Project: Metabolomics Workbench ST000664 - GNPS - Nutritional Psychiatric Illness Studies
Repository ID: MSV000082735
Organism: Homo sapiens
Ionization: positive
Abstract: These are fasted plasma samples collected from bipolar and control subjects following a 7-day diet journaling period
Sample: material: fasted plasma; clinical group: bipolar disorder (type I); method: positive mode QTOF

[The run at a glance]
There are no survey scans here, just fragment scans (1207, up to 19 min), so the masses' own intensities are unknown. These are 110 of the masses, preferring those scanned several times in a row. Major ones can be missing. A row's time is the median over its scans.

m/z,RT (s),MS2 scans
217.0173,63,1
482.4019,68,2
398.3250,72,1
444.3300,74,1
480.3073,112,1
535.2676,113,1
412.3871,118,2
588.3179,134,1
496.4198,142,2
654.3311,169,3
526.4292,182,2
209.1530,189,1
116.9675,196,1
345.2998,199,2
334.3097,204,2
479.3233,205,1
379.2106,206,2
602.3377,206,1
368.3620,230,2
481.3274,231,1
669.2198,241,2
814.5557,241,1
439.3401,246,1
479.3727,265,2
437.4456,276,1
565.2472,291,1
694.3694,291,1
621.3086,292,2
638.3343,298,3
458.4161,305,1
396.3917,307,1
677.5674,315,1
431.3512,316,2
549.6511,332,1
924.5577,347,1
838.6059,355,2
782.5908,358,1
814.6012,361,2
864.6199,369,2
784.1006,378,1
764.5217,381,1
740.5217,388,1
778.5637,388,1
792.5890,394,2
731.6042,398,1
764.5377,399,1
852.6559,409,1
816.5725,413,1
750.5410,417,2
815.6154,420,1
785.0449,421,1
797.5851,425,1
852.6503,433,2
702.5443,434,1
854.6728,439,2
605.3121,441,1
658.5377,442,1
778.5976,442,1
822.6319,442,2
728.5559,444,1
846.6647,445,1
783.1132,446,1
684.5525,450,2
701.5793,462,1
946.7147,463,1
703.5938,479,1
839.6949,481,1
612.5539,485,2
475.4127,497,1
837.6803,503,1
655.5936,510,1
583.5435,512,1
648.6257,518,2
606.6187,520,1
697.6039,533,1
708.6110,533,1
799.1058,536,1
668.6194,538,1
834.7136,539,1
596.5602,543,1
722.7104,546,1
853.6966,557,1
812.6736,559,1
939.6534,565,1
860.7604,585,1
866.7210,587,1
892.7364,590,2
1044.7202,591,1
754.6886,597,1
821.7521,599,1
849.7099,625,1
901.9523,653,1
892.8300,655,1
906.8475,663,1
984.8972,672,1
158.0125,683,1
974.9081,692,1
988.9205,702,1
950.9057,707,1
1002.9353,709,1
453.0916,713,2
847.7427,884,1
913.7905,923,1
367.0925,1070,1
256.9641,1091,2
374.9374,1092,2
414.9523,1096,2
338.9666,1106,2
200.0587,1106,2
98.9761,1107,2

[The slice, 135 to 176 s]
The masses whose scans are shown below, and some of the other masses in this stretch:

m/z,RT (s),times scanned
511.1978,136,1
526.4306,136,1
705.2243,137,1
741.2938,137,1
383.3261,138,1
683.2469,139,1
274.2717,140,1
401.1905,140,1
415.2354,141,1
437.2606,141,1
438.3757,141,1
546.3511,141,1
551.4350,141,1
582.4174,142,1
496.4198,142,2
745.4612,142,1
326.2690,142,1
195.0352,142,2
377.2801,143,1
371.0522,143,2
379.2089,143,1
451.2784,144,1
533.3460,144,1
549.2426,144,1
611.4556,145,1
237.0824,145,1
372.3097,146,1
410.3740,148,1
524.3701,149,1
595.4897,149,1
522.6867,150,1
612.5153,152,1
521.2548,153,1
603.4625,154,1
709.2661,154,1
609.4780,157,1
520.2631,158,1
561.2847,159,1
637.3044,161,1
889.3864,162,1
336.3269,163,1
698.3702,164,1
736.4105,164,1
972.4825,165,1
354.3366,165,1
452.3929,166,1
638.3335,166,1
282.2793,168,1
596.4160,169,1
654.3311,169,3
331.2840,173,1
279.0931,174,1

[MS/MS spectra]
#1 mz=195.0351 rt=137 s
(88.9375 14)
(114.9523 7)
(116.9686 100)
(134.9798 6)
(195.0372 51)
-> Reads as inorganic or metal-containing ion. (p = 0.80)

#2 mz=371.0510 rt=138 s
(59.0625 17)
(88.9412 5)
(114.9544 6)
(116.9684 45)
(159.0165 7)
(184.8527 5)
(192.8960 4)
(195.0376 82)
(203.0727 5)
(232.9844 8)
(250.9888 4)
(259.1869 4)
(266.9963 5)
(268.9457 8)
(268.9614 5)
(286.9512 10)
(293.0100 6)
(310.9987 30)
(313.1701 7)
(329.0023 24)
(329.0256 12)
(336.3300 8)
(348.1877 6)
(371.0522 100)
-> Reads as metal adduct ion. This scan alone may not settle the call. (p = 0.67)

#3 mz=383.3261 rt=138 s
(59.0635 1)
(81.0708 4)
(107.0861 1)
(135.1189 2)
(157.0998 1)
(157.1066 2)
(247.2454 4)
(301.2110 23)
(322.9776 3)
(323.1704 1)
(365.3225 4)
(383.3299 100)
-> Fragments with one fitting formula: 107.0861 C8H11+, 81.0708 C6H9+. No formula scored well. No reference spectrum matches.

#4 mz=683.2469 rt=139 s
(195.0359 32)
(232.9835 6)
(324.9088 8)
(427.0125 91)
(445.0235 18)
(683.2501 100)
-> Formula candidates: C23H49NaO19P+, score 0.32. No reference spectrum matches.

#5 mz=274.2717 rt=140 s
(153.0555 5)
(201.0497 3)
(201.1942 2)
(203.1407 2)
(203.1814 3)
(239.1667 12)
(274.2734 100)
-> Tentative composition C16H36NO2+. This scan alone may not settle the call.

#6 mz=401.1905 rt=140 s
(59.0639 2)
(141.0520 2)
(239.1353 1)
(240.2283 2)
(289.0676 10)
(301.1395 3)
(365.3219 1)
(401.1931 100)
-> Tentative composition C30H25O+. Possibly formed in the source.

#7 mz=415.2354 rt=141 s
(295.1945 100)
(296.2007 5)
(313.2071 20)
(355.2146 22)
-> Mass differences fit C2H4O2 to 355.2146. Formula candidates: C19H35N4O4S+, score 0.14. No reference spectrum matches.

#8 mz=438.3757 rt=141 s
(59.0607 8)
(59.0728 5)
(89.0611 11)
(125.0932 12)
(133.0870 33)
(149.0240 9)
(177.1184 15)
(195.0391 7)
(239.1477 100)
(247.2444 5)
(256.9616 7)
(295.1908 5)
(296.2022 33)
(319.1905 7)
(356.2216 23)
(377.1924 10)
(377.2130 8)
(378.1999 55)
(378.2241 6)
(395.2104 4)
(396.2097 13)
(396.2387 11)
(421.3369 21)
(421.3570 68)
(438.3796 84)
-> Tentative composition C23H52NO6+. This scan alone may not settle the call.

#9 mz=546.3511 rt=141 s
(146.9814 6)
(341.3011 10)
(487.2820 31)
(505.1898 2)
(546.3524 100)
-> Probably LPC 18:0, C26H54NO7P, as [M+Na]+. (p = 0.74).
Fragment ions:
- 146.9814 C2H5NaO4P+
- 487.2820 C23H45NaO7P+
- 546.3524 precursor

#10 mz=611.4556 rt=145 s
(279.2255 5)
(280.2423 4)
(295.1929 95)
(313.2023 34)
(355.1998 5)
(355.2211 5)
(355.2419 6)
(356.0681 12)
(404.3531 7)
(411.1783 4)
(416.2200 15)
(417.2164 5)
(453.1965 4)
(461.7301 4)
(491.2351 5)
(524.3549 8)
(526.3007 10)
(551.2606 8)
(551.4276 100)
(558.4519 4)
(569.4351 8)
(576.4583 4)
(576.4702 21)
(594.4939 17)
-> Formula candidates: C41H59N2O2+, score 0.12. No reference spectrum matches.

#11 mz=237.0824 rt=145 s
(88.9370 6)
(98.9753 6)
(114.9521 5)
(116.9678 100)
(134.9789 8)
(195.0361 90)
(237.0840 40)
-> Reads as inorganic or metal-containing ion. (p = 0.93)

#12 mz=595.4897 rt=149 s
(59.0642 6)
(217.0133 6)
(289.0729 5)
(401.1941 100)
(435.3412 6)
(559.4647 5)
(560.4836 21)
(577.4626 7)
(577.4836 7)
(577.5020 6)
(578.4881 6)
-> Ion formula C36H67O6+; adduct and structure open. This scan alone may not settle the call.

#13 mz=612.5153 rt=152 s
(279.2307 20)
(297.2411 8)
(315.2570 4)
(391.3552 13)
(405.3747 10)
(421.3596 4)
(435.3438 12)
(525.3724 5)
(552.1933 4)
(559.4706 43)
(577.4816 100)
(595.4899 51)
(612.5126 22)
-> Ion C36H70NO6+, likely [M+NH4]+ of C36H66O6; structure open. (p = 0.85).
Fragment ions:
- 279.2307 C18H31O2+
- 297.2411 C18H33O3+
- 391.3552 C26H47O2+
- 405.3747 C27H49O2+
- 559.4706 C36H63O4+
- 577.4816 C36H65O5+

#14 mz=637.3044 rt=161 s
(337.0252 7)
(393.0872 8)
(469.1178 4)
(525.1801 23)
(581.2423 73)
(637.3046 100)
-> Tentative composition C33H51O8P2+. Another ion of the same compound would help confirm this. (p = 0.74).
Fragment ions:
- 393.0872 C15H23O8P2+
- 469.1178 C21H27O8P2+
- 525.1801 C25H35O8P2+
- 581.2423 C29H43O8P2+
- 637.3046 precursor

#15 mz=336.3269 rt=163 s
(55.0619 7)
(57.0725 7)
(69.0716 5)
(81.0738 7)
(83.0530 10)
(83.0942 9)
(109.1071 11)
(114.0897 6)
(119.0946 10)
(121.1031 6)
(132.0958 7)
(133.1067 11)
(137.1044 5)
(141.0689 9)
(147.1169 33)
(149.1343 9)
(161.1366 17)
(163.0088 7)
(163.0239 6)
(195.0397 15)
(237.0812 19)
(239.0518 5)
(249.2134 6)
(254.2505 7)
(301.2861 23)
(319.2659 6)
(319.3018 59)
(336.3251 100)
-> Mass differences fit NH3 to 319.3018. No formula scored well. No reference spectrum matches.

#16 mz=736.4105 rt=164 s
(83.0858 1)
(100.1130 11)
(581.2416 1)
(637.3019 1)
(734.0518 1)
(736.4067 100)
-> Fragments with one fitting formula: 100.1130 C6H14N+, 83.0858 C6H11+. No formula scored well. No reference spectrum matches.

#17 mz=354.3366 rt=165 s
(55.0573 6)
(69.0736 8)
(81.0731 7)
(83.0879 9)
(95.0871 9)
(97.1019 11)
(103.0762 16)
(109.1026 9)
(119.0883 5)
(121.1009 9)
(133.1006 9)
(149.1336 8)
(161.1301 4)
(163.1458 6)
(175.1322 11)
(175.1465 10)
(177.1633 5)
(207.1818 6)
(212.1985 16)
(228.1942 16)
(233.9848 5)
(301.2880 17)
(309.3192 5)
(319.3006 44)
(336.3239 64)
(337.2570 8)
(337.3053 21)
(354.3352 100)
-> Ion formula C22H44NO2+; adduct and structure open. This scan alone may not settle the call.

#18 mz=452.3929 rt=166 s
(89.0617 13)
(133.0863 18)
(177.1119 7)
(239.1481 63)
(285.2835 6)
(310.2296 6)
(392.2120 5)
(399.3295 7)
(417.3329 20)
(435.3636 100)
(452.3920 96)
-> Ion formula C24H54NO6+; adduct and structure open. This scan alone may not settle the call.

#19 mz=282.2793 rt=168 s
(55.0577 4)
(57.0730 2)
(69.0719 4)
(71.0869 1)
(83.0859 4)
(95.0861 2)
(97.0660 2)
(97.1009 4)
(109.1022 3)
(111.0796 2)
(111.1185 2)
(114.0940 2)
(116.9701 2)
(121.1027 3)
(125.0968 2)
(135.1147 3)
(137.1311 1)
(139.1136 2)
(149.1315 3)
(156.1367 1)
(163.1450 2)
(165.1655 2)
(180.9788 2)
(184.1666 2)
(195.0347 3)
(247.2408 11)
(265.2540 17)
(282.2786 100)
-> Ion formula C18H36NO+; adduct and structure open.

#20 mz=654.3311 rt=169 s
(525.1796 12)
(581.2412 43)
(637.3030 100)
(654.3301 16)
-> Tentatively CC(C)(C)c1ccc(OP2(=O)OCC3(CO2)COP(=O)(Oc2ccc(C(C)(C)C)cc2C(C)(C)C)OC3)c(C(C)(C)C)c1 (C33H50O8P2, [M+NH4]+). (p = 0.63).
Fragment ions:
- 525.1796 C25H35O8P2+
- 581.2412 C29H43O8P2+
- 637.3030 C33H51O8P2+
- 654.3301 precursor
Structure candidates for C33H50O8P2 [M+NH4]+, most likely first:
- CC(C)(C)c1ccc(OP2(=O)OCC3(CO2)COP(=O)(Oc2ccc(C(C)(C)C)cc2C(C)(C)C)OC3)c(C(C)(C)C)c1 63%
- something else 37%

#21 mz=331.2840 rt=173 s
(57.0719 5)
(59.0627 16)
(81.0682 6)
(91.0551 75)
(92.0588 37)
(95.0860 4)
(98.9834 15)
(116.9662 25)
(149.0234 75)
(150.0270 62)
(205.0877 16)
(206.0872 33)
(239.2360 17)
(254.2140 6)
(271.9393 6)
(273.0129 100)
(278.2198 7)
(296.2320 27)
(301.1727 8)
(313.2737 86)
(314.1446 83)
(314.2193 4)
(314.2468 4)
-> Ion formula C19H39O4+; adduct and structure open.

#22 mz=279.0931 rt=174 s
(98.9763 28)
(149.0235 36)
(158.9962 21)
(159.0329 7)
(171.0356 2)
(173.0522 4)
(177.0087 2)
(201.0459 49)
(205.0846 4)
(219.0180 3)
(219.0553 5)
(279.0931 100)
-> Triphenylphosphine oxide, O=P(c1ccccc1)(c1ccccc1)c1ccccc1 or a close isomer (C18H15OP, [M+H]+).

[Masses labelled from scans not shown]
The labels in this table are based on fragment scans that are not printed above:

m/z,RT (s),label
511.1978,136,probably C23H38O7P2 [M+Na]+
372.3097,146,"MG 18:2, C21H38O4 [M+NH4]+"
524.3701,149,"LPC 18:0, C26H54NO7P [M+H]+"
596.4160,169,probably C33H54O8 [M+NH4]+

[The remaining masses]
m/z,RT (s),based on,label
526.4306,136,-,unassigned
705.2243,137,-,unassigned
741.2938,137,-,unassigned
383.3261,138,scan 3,unassigned
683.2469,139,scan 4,unassigned
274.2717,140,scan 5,tentatively C16H36NO2+
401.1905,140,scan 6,tentatively C30H25O+
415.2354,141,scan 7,unassigned
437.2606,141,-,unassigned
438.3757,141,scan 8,tentatively C23H52NO6+
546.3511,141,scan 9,"likely LPC 18:0, C26H54NO7P [M+Na]+"
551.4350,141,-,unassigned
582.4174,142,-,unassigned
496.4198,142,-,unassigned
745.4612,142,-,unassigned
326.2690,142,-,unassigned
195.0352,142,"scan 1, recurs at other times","probably an inorganic or metal-containing ion (perhaps background, or a peak's tail)"
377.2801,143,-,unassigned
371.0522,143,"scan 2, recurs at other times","probably a metal adduct ion (perhaps background, or a peak's tail)"
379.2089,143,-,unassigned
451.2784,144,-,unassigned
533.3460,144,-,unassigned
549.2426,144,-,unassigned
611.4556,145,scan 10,unassigned
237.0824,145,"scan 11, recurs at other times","probably an inorganic or metal-containing ion (perhaps background, or a peak's tail)"
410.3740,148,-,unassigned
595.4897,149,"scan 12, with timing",probably [M+H]+ of the molecule that gives 612.5153 (C36H66O6)
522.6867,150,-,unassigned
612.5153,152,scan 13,probably C36H66O6 [M+NH4]+
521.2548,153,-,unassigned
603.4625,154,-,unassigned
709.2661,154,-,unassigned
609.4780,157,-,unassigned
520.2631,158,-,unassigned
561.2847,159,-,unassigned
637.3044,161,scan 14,tentatively C33H51O8P2+
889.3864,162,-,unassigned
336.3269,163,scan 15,unassigned
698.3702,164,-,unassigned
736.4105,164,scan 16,unassigned
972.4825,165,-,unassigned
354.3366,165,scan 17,probably C22H44NO2+
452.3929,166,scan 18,probably C24H54NO6+
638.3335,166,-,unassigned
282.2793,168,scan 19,probably C18H36NO+
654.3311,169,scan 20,"tentatively CC(C)(C)c1ccc(OP2(=O)OCC3(CO2)COP(=O)(Oc2ccc(C(C)(C)C)cc2C(C)(C)C)OC3)c(C(C)(C)C)c1, C33H50O8P2 [M+NH4]+, usually a lab contaminant"
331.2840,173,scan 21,probably C19H39O4+
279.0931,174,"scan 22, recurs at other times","likely Triphenylphosphine oxide or an isomer, C18H15OP [M+H]+, usually a lab contaminant (perhaps background, or a peak's tail)"

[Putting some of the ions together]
- At 152 s, 2 masses probably come from one molecule, C36H66O6: 612.5153 [M+NH4]+ and 595.4897 [M+H]+.